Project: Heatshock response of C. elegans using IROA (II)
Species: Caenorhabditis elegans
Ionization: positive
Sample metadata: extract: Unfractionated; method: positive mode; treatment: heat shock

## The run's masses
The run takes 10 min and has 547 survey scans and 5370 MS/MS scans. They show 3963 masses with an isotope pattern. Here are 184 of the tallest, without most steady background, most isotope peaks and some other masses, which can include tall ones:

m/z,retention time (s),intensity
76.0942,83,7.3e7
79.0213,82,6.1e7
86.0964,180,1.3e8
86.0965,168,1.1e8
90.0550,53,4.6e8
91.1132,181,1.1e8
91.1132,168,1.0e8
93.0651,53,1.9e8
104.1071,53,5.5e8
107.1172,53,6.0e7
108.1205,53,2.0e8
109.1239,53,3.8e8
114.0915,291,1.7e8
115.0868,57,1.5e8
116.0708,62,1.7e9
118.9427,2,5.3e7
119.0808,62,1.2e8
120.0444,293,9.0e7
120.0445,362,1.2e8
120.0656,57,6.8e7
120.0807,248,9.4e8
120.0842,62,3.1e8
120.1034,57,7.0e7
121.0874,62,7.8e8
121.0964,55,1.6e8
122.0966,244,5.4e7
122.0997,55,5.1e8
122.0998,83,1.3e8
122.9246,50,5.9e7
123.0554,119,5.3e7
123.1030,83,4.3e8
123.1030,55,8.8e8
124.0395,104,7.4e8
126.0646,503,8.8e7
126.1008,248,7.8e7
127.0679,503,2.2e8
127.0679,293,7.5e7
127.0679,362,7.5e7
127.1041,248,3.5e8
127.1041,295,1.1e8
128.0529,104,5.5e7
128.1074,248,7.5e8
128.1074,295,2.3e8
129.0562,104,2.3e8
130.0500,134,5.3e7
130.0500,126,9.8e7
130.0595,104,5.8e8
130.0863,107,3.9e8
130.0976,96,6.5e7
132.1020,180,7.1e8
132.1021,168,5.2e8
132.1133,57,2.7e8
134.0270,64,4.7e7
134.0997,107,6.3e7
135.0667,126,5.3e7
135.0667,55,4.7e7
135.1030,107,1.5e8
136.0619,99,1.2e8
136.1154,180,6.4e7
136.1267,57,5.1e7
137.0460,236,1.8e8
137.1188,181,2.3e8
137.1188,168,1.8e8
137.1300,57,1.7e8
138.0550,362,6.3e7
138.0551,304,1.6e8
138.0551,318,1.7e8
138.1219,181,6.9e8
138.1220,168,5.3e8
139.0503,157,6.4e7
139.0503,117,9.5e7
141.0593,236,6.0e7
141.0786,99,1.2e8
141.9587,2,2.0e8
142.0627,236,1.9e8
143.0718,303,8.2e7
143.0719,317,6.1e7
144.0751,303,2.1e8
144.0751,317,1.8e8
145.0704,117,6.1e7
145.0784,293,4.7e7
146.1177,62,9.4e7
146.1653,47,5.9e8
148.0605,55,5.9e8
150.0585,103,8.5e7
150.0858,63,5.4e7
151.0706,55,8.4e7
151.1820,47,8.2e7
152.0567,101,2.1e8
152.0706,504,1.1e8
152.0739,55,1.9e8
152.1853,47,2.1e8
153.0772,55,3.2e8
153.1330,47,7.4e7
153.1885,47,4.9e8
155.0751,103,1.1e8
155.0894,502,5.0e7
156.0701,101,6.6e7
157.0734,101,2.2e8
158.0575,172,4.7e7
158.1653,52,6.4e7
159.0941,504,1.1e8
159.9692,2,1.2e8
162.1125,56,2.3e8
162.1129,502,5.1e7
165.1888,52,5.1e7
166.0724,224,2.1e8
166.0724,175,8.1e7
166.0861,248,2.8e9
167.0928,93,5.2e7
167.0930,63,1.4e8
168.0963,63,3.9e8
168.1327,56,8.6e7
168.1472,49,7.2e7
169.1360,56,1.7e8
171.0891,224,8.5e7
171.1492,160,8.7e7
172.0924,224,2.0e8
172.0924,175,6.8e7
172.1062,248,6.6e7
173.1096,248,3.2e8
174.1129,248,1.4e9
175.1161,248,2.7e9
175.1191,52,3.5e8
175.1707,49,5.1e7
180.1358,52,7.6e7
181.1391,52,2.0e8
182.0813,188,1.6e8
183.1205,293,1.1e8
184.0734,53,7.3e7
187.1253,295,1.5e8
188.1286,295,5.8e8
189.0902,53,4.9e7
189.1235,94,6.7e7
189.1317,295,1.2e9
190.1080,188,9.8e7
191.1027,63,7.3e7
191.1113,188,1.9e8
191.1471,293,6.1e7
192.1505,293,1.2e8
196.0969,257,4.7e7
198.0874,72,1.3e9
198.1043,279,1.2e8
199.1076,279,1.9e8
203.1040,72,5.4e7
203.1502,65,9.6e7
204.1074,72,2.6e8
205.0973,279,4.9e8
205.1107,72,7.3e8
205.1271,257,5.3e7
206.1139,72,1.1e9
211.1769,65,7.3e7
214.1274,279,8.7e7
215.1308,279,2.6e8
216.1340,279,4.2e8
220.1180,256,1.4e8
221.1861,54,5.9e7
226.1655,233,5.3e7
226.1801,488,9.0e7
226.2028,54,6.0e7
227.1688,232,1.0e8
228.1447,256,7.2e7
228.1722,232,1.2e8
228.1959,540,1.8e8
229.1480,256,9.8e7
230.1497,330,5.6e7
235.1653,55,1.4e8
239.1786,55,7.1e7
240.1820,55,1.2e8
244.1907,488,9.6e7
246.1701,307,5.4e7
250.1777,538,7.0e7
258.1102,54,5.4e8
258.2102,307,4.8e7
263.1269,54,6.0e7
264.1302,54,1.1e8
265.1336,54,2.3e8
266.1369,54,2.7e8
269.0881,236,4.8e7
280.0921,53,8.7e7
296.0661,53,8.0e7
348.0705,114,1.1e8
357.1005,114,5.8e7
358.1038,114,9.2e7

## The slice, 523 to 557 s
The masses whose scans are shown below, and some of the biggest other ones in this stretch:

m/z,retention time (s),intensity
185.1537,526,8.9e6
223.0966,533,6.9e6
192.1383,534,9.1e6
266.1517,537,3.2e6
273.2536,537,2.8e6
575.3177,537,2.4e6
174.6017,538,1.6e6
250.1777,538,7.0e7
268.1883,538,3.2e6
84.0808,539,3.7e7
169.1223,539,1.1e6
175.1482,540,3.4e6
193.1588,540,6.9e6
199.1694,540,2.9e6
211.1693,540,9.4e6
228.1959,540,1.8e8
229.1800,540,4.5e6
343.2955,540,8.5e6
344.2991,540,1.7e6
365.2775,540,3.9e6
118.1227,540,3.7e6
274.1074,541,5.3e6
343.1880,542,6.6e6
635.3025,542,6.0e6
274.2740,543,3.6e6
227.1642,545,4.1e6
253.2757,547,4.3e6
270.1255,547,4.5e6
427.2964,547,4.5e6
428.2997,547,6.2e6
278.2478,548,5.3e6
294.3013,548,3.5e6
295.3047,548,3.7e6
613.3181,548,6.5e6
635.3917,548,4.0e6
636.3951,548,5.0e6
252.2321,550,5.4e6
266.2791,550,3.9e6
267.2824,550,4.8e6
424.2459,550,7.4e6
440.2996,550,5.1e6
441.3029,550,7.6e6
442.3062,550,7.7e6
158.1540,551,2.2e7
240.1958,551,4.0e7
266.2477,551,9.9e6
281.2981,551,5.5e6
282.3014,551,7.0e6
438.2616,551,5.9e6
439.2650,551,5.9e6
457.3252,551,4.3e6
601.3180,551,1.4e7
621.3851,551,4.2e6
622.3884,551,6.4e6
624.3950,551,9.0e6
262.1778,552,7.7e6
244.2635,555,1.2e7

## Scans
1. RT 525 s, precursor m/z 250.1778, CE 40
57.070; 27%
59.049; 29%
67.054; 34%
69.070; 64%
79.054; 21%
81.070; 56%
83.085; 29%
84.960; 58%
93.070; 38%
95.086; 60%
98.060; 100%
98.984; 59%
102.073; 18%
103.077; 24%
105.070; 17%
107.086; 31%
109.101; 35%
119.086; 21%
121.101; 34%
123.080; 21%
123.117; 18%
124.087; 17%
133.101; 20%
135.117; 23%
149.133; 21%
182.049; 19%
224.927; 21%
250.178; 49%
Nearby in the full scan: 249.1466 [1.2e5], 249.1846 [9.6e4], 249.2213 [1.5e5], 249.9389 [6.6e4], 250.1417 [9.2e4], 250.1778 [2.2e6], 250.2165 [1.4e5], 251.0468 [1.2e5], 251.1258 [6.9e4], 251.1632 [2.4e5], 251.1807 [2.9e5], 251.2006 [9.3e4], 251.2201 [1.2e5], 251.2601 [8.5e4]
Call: Candidate ion formulas, none certain: C13H25NNaO2+ 0.14. Fragments with one fitting formula: 123.117 C9H15+, 109.101 C8H13+, 98.060 C5H8NO+, 95.086 C7H11+, 83.085 C6H11+, 81.070 C6H9+, 69.070 C5H9+, 67.054 C5H7+, 59.049 C3H7O+, 57.070 C4H9+.

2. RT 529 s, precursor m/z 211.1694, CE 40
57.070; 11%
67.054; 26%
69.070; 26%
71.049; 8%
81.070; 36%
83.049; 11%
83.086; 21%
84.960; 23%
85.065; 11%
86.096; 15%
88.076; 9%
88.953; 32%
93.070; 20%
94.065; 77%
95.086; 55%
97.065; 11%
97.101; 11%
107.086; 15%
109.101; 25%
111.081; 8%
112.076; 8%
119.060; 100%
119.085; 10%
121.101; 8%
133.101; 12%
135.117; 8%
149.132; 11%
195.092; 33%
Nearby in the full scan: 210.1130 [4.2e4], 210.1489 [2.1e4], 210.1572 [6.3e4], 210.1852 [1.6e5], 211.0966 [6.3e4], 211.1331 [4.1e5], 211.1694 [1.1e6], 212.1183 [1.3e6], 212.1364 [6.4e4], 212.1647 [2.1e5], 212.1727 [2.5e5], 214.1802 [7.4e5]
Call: Fragments with one fitting formula: 149.132 C11H17+, 135.117 C10H15+, 121.101 C9H13+, 111.081 C7H11O+, 109.101 C8H13+, 107.086 C8H11+, 97.101 C7H13+, 97.065 C6H9O+, 95.086 C7H11+, 93.070 C7H9+, 85.065 C5H9O+, 83.086 C6H11+, 83.049 C5H7O+, 81.070 C6H9+, 71.049 C4H7O+, 69.070 C5H9+, 67.054 C5H7+, 57.070 C4H9+.

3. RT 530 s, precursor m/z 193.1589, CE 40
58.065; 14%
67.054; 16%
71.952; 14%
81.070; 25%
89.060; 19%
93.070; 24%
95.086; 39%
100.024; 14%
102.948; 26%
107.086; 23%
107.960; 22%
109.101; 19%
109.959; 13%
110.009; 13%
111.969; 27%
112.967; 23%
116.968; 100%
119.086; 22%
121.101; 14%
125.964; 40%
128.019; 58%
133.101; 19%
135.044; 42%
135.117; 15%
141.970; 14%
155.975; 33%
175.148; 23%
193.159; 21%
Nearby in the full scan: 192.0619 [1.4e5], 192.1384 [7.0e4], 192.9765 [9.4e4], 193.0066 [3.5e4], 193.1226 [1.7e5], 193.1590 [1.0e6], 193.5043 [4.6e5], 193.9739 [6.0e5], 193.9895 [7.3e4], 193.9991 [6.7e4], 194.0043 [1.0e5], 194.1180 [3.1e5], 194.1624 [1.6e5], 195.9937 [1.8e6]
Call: Composition C13H21O+; not identified further. Possibly formed in the source. Much of the strong signal is not assigned to this ion.

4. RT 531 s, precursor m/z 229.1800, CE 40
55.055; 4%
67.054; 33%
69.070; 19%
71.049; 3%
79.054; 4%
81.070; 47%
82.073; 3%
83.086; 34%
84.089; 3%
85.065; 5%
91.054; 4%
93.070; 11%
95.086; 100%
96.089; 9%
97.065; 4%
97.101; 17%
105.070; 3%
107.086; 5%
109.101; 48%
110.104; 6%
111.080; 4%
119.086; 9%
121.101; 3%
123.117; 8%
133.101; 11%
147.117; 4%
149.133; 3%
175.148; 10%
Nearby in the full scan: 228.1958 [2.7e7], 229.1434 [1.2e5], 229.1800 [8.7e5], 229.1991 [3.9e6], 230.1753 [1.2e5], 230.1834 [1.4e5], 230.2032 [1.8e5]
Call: Likely formula C13H24O3 ([M+H]+, ion C13H25O3+). The spectrum may be mixed.
Peaks:
m/z 55.055 C4H7+
m/z 67.054 C5H7+
m/z 69.070 C5H9+
m/z 81.070 C6H9+
m/z 83.086 C6H11+
m/z 85.065 C5H9O+
m/z 91.054 C7H7+
m/z 93.070 C7H9+
m/z 95.086 C7H11+
m/z 97.065 C6H9O+
m/z 97.101 C7H13+
m/z 107.086 C8H11+
m/z 109.101 C8H13+
m/z 119.086 C9H11+
m/z 123.117 C9H15+
m/z 133.101 C10H13+
m/z 175.148 C13H19+ (3 H2O lost)
Ranked candidates for C13H24O3 [M+H]+:
12-keto tridecanoic acid, CC(=O)CCCCCCCCCCC(=O)O 0.15
not listed 0.85

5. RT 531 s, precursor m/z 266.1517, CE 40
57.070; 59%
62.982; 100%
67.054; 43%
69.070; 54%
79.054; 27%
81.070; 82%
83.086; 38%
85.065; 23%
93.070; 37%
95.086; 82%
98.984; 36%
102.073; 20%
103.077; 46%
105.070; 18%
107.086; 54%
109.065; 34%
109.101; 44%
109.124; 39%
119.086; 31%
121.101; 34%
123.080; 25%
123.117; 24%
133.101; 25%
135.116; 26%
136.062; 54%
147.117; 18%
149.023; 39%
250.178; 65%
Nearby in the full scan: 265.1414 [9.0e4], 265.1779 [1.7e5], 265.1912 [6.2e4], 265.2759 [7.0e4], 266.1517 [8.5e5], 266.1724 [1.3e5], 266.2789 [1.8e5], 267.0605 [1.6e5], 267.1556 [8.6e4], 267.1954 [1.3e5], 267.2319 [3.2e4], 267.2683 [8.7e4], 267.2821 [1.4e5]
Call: Composition C13H25KNO2+; not identified further. Likely class: Fatty Acyls. This ion alone may not settle the call.
Peaks:
m/z 57.070 C4H9+
m/z 67.054 C5H7+
m/z 69.070 C5H9+
m/z 79.054 C6H7+
m/z 81.070 C6H9+
m/z 83.086 C6H11+
m/z 85.065 C5H9O+
m/z 93.070 C7H9+
m/z 95.086 C7H11+
m/z 98.984 C2H4KO2+
m/z 105.070 C8H9+
m/z 107.086 C8H11+
m/z 109.065 C7H9O+
m/z 109.101 C8H13+
m/z 119.086 C9H11+
m/z 121.101 C9H13+
m/z 123.080 C8H11O+
m/z 123.117 C9H15+
m/z 133.101 C10H13+
m/z 135.116 C10H15+
m/z 147.117 C11H15+

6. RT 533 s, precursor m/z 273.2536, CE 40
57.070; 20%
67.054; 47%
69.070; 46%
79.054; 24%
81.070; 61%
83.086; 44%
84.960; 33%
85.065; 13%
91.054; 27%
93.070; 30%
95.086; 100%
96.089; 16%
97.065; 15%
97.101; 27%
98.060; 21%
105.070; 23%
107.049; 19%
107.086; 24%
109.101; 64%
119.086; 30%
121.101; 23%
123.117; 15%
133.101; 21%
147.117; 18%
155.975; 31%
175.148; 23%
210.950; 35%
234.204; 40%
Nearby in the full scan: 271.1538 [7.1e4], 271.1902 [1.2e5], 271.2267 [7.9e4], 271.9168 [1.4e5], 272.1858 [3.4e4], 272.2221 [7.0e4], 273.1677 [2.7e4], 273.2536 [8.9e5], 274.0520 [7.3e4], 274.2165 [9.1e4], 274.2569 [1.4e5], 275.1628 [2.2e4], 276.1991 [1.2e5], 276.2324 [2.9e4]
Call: Candidate ion formulas, none certain: C15H33N2O2+ 0.46. Fragments with one fitting formula: 123.117 C9H15+, 109.101 C8H13+, 97.101 C7H13+, 95.086 C7H11+, 85.065 C5H9O+, 83.086 C6H11+, 81.070 C6H9+, 69.070 C5H9+, 67.054 C5H7+, 57.070 C4H9+.

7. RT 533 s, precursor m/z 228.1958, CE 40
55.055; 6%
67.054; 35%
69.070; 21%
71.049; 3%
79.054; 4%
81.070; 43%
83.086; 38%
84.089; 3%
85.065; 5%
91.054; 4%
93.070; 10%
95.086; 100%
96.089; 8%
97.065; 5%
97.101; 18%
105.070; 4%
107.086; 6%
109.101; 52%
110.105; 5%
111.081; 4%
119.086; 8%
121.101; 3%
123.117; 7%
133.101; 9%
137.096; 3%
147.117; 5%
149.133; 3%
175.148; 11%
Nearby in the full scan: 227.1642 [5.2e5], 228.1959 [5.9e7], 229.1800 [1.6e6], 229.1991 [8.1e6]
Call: Comes out with scan 5, and together they fit one molecule, C13H25NO2, as [M+K]+ there and [M+H]+ here. The ion is then C13H26NO2+.
Peaks:
m/z 55.055 C4H7+
m/z 67.054 C5H7+
m/z 69.070 C5H9+
m/z 81.070 C6H9+
m/z 83.086 C6H11+
m/z 85.065 C5H9O+
m/z 91.054 C7H7+
m/z 93.070 C7H9+
m/z 95.086 C7H11+
m/z 97.065 C6H9O+
m/z 97.101 C7H13+
m/z 107.086 C8H11+
m/z 109.101 C8H13+
m/z 111.081 C7H11O+
m/z 119.086 C9H11+
m/z 123.117 C9H15+
m/z 133.101 C10H13+
m/z 147.117 C11H15+
m/z 175.148 C13H19+ (2 H2O + NH3 lost)

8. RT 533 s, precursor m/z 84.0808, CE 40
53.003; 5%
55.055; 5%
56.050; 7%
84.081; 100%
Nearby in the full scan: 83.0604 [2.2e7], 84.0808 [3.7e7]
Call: Composition C5H10N+; not identified further. This scan alone may not settle the call.
Peaks:
m/z 55.055 C4H7+ (CH3N lost)
m/z 56.050 C3H6N+ (C2H4 lost)
m/z 84.081 C5H10N+ precursor

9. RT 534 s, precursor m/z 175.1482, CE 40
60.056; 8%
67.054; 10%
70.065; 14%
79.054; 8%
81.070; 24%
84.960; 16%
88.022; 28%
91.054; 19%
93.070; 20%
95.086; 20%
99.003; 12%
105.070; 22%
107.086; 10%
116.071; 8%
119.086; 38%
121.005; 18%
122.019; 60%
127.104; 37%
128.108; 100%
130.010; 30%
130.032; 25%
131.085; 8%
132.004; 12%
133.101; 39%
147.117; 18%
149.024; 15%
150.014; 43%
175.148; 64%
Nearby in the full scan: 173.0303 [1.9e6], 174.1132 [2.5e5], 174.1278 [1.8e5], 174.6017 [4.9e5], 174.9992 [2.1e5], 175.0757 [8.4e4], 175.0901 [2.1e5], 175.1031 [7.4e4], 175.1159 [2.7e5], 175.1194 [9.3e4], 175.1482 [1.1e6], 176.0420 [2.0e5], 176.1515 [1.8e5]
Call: Precursor loses C3H6 to 133.101, C4H8 to 119.086. Fragments with one fitting formula: 147.117 C11H15+, 133.101 C10H13+, 131.085 C10H11+, 119.086 C9H11+, 107.086 C8H11+, 105.070 C8H9+, 95.086 C7H11+, 93.070 C7H9+, 91.054 C7H7+, 81.070 C6H9+, 79.054 C6H7+, 67.054 C5H7+. Commonly read as 91.054 (benzyl or tropylium), though other structures fit. The spectrum may be mixed.

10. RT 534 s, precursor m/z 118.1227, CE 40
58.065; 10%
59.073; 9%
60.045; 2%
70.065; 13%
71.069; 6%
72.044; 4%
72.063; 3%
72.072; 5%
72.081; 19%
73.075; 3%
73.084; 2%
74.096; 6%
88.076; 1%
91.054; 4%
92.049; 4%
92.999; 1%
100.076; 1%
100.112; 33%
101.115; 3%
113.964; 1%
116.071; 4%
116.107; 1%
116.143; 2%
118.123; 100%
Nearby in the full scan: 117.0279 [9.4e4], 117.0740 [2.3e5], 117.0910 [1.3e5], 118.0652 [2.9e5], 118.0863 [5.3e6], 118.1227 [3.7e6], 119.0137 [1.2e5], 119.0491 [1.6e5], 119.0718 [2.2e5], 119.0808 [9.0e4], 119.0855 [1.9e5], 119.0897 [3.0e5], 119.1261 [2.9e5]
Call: Tentatively N,N-Diethylethanolamine, CCN(CC)CCO (C6H15NO, [M+H]+). Likely class: Organonitrogen compounds. The spectrum may be mixed.
Peaks:
m/z 58.065 C3H8N+ (C3H8O lost)
m/z 60.045 C2H6NO+ (C4H10 lost)
m/z 70.065 C4H8N+
m/z 72.081 C4H10N+ (C2H6O lost)
m/z 74.096 C4H12N+ (C2H4O lost)
m/z 88.076 C4H10NO+ (C2H6 lost)
m/z 100.112 C6H14N+ (H2O lost)
m/z 118.123 C6H16NO+ precursor
Ranked candidates for C6H15NO [M+H]+:
N,N-Diethylethanolamine, CCN(CC)CCO 0.61
not listed 0.39

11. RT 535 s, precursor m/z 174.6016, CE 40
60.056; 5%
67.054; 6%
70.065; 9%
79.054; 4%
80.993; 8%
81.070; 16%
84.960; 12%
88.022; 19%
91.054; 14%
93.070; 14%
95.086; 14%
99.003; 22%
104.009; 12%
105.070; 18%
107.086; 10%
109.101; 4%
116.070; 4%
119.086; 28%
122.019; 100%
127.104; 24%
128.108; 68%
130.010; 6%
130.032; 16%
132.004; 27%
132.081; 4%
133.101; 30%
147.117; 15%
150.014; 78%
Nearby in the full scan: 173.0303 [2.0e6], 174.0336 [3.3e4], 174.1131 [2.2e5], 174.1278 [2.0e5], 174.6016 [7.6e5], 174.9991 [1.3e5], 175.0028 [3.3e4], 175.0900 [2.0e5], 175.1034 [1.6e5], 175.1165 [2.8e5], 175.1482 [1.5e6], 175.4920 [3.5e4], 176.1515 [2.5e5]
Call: Unknown. The spectrum may be mixed.

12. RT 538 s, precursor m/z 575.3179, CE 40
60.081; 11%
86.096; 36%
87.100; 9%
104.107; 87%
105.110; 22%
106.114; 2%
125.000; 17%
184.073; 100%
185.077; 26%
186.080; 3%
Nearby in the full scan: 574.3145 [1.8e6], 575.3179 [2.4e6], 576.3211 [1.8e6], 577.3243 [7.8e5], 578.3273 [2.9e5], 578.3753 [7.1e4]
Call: Fragments with one fitting formula: 104.107 C5H14NO+, 86.096 C5H12N+, 60.081 C3H10N+. Commonly read as 104.107 (choline), though other structures fit.

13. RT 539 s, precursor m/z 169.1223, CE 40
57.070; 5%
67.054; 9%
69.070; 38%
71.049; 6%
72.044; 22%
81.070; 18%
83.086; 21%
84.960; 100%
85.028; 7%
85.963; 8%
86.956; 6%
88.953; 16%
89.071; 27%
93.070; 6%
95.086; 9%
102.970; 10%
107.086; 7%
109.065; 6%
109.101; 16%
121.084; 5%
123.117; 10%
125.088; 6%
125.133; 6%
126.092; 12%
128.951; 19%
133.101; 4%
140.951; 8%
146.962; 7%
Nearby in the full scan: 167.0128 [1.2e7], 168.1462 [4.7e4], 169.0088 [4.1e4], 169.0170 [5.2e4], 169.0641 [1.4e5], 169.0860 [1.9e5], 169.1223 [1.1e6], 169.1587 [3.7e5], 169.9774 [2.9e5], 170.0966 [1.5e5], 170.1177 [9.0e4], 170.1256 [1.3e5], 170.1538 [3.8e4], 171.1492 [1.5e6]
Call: Likely formula C10H16O2 ([M+H]+, ion C10H17O2+). Much of the strong signal is not assigned to this ion.

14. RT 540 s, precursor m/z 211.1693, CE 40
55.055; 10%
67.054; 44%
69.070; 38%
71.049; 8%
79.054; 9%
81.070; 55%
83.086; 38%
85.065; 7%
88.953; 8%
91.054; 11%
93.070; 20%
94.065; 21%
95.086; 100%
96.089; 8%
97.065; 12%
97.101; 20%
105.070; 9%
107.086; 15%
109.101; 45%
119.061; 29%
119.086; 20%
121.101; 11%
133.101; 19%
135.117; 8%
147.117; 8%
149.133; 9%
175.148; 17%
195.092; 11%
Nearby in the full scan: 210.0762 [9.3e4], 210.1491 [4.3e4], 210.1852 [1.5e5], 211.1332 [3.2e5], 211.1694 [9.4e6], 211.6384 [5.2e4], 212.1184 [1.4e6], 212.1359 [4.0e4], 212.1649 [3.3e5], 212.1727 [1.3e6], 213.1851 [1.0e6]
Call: Elutes with scan 4, and the two masses fit one molecule, C13H24O3, as [M+H]+ there and [M+H-H2O]+ here. That would make the ion C13H23O2+.
Peaks:
m/z 55.055 C4H7+
m/z 67.054 C5H7+
m/z 69.070 C5H9+
m/z 71.049 C4H7O+
m/z 79.054 C6H7+
m/z 81.070 C6H9+
m/z 83.086 C6H11+
m/z 85.065 C5H9O+
m/z 91.054 C7H7+
m/z 93.070 C7H9+
m/z 95.086 C7H11+
m/z 97.065 C6H9O+
m/z 97.101 C7H13+
m/z 105.070 C8H9+
m/z 107.086 C8H11+
m/z 109.101 C8H13+
m/z 121.101 C9H13+ (C4H10O2 lost)
m/z 133.101 C10H13+
m/z 135.117 C10H15+ (C3H8O2 lost)
m/z 147.117 C11H15+
m/z 149.133 C11H17+ (C2H6O2 lost)
m/z 175.148 C13H19+ (2 H2O lost)

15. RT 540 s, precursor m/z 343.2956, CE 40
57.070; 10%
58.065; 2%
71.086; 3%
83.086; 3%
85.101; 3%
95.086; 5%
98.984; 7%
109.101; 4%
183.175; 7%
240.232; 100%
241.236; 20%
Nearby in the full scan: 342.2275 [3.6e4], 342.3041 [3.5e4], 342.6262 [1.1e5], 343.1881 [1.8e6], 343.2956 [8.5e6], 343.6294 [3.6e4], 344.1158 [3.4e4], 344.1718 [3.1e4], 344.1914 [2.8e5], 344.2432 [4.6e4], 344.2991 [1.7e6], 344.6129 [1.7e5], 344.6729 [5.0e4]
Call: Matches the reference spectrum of Lauramidopropyl betaine. Formula C19H38N2O3, ion [M+H]+, structure CCCCCCCCCCCC(=O)NCCC[N+](C)(C)CC(=O)[O-]. The spectrum does not place double bonds or branches. Compound class: Carboxylic acids and derivatives.
Peaks:
m/z 57.070 C4H9+
m/z 58.065 C3H8N+
m/z 71.086 C5H11+
m/z 83.086 C6H11+
m/z 85.101 C6H13+
m/z 95.086 C7H11+
m/z 109.101 C8H13+
m/z 183.175 C12H23O+
m/z 240.232 C15H30NO+

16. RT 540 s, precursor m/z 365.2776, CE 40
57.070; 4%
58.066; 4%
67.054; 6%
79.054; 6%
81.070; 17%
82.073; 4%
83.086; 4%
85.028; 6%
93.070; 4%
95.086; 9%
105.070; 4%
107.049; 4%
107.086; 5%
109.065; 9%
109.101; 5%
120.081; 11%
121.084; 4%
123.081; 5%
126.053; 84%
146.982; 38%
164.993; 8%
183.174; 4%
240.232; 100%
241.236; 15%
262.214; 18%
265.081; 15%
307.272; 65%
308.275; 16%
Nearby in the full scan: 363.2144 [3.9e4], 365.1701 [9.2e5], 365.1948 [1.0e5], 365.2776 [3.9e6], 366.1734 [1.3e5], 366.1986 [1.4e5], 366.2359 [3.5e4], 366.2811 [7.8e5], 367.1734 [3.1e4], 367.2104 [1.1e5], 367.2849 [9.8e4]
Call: Appears at about the same time as scan 15, and together they fit one molecule, C19H38N2O3, as [M+H]+ there and [M+Na]+ here. [M+Na]+ of C19H38N2O3; probably Lauramidopropyl betaine, CCCCCCCCCCCC(=O)NCCC[N+](C)(C)CC(=O)[O-] or a near isomer. Likely class: Carboxylic acids and derivatives.
Peaks:
m/z 58.066 C3H8N+
m/z 67.054 C5H7+
m/z 79.054 C6H7+
m/z 81.070 C6H9+
m/z 83.086 C6H11+
m/z 85.028 C4H5O2+
m/z 93.070 C7H9+
m/z 95.086 C7H11+
m/z 105.070 C8H9+
m/z 107.086 C8H11+
m/z 109.065 C7H9O+
m/z 109.101 C8H13+
m/z 120.081 C8H10N+
m/z 123.081 C8H11O+
m/z 126.053 C4H9NNaO2+
m/z 240.232 C15H30NO+
m/z 262.214 C15H29NNaO+
m/z 307.272 C17H36N2NaO+ (C2H2O2 lost)

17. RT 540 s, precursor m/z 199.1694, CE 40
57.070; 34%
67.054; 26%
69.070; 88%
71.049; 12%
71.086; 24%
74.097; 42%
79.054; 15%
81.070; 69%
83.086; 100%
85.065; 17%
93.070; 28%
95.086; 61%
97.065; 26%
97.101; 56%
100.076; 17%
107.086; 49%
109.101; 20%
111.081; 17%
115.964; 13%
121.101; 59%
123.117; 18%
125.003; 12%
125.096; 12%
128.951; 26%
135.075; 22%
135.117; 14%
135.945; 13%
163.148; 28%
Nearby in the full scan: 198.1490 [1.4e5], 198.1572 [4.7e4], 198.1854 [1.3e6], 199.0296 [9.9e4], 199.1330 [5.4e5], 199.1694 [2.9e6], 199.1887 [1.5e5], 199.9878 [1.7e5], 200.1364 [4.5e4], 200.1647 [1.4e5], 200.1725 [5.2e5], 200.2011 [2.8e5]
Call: Likely formula C12H22O2 ([M+H]+, ion C12H23O2+).
Peaks:
m/z 57.070 C4H9+
m/z 67.054 C5H7+
m/z 69.070 C5H9+
m/z 71.049 C4H7O+
m/z 71.086 C5H11+
m/z 79.054 C6H7+
m/z 81.070 C6H9+
m/z 83.086 C6H11+
m/z 85.065 C5H9O+
m/z 93.070 C7H9+
m/z 95.086 C7H11+
m/z 97.065 C6H9O+
m/z 97.101 C7H13+
m/z 107.086 C8H11+
m/z 109.101 C8H13+ (C4H10O2 lost)
m/z 111.081 C7H11O+ (C5H12O lost)
m/z 121.101 C9H13+
m/z 123.117 C9H15+ (C3H8O2 lost)
m/z 125.096 C8H13O+ (C4H10O lost)
m/z 135.117 C10H15+
m/z 163.148 C12H19+ (2 H2O lost)

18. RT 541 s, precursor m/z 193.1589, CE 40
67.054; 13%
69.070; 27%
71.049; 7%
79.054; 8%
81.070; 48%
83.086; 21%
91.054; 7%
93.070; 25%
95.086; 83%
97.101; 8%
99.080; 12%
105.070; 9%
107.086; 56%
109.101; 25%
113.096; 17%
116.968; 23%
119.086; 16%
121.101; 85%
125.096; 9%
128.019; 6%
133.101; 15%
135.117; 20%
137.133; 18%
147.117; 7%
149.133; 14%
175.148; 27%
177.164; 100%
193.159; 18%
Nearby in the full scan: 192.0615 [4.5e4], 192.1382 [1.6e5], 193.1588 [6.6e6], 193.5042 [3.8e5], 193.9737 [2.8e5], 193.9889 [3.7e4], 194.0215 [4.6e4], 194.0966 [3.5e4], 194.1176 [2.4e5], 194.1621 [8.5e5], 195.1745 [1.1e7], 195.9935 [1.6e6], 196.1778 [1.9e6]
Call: Elutes with scan 4, and the two masses fit one molecule, C13H24O3, as [M+H]+ there and [M+H-2H2O]+ here. So this ion is probably C13H21O+.
Peaks:
m/z 67.054 C5H7+
m/z 69.070 C5H9+
m/z 71.049 C4H7O+
m/z 79.054 C6H7+
m/z 81.070 C6H9+
m/z 83.086 C6H11+
m/z 91.054 C7H7+
m/z 93.070 C7H9+
m/z 95.086 C7H11+ (C6H10O lost)
m/z 97.101 C7H13+ (C6H8O lost)
m/z 99.080 C6H11O+ (C7H10 lost)
m/z 105.070 C8H9+ (C5H12O lost)
m/z 107.086 C8H11+ (C5H10O lost)
m/z 109.101 C8H13+ (C5H8O lost)
m/z 113.096 C7H13O+ (C6H8 lost)
m/z 119.086 C9H11+ (C4H10O lost)
m/z 121.101 C9H13+ (C4H8O lost)
m/z 125.096 C8H13O+ (C5H8 lost)
m/z 133.101 C10H13+ (C3H8O lost)
m/z 135.117 C10H15+ (C3H6O lost)
m/z 137.133 C10H17+ (C3H4O lost)
m/z 147.117 C11H15+ (C2H6O lost)
m/z 149.133 C11H17+ (C2H4O lost)
m/z 175.148 C13H19+ (H2O lost)
m/z 193.159 C13H21O+ precursor

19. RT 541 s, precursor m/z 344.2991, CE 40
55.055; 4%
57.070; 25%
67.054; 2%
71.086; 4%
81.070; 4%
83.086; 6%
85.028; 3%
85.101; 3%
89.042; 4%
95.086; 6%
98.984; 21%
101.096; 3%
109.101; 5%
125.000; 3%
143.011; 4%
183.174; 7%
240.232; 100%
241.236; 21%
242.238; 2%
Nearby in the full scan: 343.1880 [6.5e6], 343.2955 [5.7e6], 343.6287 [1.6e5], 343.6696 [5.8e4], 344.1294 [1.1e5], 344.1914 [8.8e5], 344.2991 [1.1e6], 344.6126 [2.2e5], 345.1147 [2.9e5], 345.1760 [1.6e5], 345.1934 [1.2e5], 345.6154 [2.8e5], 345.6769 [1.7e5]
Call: Composition C19H39N2O3+; not identified further. Likely class: Carboxylic acids and derivatives. The selected precursor is its M+1 isotope peak. The spectrum may be mixed.

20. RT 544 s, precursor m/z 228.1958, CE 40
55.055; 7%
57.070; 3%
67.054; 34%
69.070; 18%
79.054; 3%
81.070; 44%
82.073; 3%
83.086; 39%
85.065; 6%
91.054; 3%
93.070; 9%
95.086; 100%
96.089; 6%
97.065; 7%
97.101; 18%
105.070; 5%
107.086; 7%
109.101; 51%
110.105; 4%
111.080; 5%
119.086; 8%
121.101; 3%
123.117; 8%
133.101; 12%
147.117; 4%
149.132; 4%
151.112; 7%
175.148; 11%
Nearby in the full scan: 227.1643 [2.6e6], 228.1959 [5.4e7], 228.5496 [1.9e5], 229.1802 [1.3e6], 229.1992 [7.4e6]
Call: This mass peaks at the same time as that of scan 5, and together they fit one molecule, C13H25NO2, as [M+K]+ there and [M+H]+ here. The ion is then C13H26NO2+.
Peaks:
m/z 55.055 C4H7+
m/z 67.054 C5H7+
m/z 69.070 C5H9+
m/z 81.070 C6H9+
m/z 83.086 C6H11+
m/z 85.065 C5H9O+
m/z 93.070 C7H9+
m/z 95.086 C7H11+
m/z 97.065 C6H9O+
m/z 97.101 C7H13+
m/z 105.070 C8H9+
m/z 107.086 C8H11+
m/z 109.101 C8H13+
m/z 111.080 C7H11O+
m/z 119.086 C9H11+
m/z 123.117 C9H15+
m/z 133.101 C10H13+
m/z 147.117 C11H15+
m/z 151.112 C10H15O+
m/z 175.148 C13H19+ (2 H2O + NH3 lost)

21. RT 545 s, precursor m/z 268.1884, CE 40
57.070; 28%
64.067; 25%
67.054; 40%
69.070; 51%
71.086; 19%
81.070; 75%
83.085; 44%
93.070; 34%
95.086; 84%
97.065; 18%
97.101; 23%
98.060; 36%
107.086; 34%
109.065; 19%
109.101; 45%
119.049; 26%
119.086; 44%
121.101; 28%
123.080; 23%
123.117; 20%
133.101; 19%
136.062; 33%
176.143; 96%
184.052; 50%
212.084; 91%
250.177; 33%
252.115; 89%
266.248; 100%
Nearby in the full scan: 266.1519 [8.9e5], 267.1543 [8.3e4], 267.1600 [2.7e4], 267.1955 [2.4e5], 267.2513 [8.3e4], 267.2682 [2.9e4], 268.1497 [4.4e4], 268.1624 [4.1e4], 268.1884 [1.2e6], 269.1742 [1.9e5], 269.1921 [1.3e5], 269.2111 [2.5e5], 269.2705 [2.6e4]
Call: Precursor loses H2O to 250.177. Fragments with one fitting formula: 136.062 C5H6N5+, 97.101 C7H13+, 83.085 C6H11+, 71.086 C5H11+, 69.070 C5H9+, 67.054 C5H7+, 57.070 C4H9+. Commonly read as 136.062 (protonated adenine), though other structures fit.

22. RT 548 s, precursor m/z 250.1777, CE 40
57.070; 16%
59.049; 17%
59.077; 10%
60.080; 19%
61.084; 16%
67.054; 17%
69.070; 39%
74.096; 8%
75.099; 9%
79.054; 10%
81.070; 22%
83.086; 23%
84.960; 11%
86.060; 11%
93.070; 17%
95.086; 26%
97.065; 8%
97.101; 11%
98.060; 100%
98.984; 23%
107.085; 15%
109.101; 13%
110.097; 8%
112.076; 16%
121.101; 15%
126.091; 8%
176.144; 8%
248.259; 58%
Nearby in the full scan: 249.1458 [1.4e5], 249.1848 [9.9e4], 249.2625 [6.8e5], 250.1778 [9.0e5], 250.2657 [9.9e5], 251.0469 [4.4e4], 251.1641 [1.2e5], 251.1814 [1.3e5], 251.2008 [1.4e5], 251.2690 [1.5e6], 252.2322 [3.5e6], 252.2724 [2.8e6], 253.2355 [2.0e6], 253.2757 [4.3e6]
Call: This mass peaks at the same time as that of scan 5, and together they fit one molecule, C13H25NO2, as [M+K]+ there and [M+Na]+ here. [M+Na]+ of C13H25NO2; a weak lead is 13-aminotridec-8-enoic acid, NCCCCC=CCCCCCCC(=O)O or something close to it. Likely class: Fatty Acyls. This ion alone may not settle the call. The spectrum may be mixed.
Peaks:
m/z 57.070 C4H9+
m/z 59.049 C3H7O+
m/z 60.080 C3H10N+
m/z 67.054 C5H7+
m/z 69.070 C5H9+
m/z 74.096 C4H12N+
m/z 79.054 C6H7+
m/z 81.070 C6H9+
m/z 83.086 C6H11+
m/z 86.060 C4H8NO+
m/z 93.070 C7H9+
m/z 95.086 C7H11+
m/z 97.065 C6H9O+
m/z 97.101 C7H13+
m/z 98.060 C5H8NO+
m/z 107.085 C8H11+
m/z 109.101 C8H13+
m/z 110.097 C7H12N+
m/z 112.076 C6H10NO+
m/z 121.101 C9H13+
m/z 126.091 C7H12NO+
m/z 176.144 C12H18N+

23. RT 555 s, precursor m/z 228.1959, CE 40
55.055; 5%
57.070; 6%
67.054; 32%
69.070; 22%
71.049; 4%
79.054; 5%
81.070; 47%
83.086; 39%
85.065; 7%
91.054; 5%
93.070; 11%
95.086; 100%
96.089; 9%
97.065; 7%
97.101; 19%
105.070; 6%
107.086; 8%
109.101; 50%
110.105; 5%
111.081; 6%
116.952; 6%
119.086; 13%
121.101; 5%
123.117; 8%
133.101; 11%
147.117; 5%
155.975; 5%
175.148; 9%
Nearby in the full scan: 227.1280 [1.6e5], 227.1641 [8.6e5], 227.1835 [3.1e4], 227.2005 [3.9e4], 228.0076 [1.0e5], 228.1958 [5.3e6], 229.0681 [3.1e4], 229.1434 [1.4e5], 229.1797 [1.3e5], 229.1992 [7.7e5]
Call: Appears at about the same time as scan 22, and the two masses fit one molecule, C13H25NO2, as [M+Na]+ there and [M+H]+ here. The ion is then C13H26NO2+.
Peaks:
m/z 55.055 C4H7+
m/z 57.070 C4H9+
m/z 67.054 C5H7+
m/z 69.070 C5H9+
m/z 71.049 C4H7O+
m/z 79.054 C6H7+
m/z 81.070 C6H9+
m/z 83.086 C6H11+
m/z 85.065 C5H9O+
m/z 91.054 C7H7+
m/z 93.070 C7H9+
m/z 95.086 C7H11+
m/z 97.065 C6H9O+
m/z 97.101 C7H13+
m/z 105.070 C8H9+
m/z 107.086 C8H11+
m/z 109.101 C8H13+
m/z 111.081 C7H11O+
m/z 119.086 C9H11+
m/z 121.101 C9H13+
m/z 123.117 C9H15+
m/z 133.101 C10H13+
m/z 147.117 C11H15+
m/z 175.148 C13H19+ (2 H2O + NH3 lost)

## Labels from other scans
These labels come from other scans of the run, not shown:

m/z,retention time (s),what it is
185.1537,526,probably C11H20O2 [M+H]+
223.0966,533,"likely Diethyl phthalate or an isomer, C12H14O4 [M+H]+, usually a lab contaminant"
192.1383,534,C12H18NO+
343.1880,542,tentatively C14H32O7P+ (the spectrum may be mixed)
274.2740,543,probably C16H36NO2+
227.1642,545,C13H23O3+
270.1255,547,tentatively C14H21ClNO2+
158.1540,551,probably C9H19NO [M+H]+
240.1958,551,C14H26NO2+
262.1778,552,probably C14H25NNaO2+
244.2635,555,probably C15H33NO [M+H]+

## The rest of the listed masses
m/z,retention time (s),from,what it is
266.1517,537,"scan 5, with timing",probably [M+K]+ of the molecule that gives 250.1777 (tentatively 13-aminotridec-8-enoic acid or an isomer)
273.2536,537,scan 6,unknown
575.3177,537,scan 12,unknown
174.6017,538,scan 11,unknown
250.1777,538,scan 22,"tentatively 13-aminotridec-8-enoic acid or an isomer, C13H25NO2 [M+Na]+ (the spectrum may be mixed)"
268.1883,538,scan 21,unknown
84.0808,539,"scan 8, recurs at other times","probably C5H10N+ (perhaps background, or a peak's tail)"
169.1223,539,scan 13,probably C10H16O2 [M+H]+ (the spectrum may be mixed)
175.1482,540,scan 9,unknown
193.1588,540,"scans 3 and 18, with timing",probably [M+H-2H2O]+ of the molecule that gives 229.1800 (C13H24O3)
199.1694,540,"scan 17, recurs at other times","probably C12H22O2 [M+H]+ (perhaps background, or a peak's tail)"
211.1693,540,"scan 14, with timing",probably [M+H-H2O]+ of the molecule that gives 229.1800 (C13H24O3)
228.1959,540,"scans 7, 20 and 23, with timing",probably [M+H]+ of the molecule that gives 250.1777 (tentatively 13-aminotridec-8-enoic acid or an isomer)
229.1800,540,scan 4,probably C13H24O3 [M+H]+ (the spectrum may be mixed)
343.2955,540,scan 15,"putatively Lauramidopropyl betaine or an isomer, C19H38N2O3 [M+H]+, usually a lab contaminant"
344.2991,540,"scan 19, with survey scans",probably an isotope peak of 343.2955
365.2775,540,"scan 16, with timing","probably [M+Na]+ of the molecule that gives 343.2955 (putatively Lauramidopropyl betaine or an isomer), usually a lab contaminant"
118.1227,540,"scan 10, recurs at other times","tentatively N,N-Diethylethanolamine, C6H15NO [M+H]+ (the spectrum may be mixed), usually a lab contaminant (perhaps background, or a peak's tail)"
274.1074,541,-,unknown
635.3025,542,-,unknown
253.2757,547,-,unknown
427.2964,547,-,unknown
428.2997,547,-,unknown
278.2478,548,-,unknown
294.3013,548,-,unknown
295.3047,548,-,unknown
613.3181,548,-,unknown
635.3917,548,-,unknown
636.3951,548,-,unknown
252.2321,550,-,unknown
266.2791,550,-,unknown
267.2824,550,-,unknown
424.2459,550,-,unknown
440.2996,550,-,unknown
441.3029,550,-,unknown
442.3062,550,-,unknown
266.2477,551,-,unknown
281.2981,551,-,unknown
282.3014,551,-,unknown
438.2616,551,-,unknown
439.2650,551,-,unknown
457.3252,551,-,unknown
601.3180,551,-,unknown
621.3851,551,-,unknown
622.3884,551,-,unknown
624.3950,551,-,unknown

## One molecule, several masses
- At 538 s, 3 masses probably come from one molecule, tentatively 13-aminotridec-8-enoic acid or an isomer (C13H25NO2): 250.1777 [M+Na]+, 228.1959 [M+H]+ and 266.1517 [M+K]+.
- At 540 s, 2 masses probably come from one molecule, putatively Lauramidopropyl betaine or an isomer (C19H38N2O3), usually a lab contaminant: 343.2955 [M+H]+ and 365.2775 [M+Na]+.
- At 540 s, 3 masses probably come from one molecule, C13H24O3: 229.1800 [M+H]+, 211.1693 [M+H-H2O]+ and 193.1588 [M+H-2H2O]+.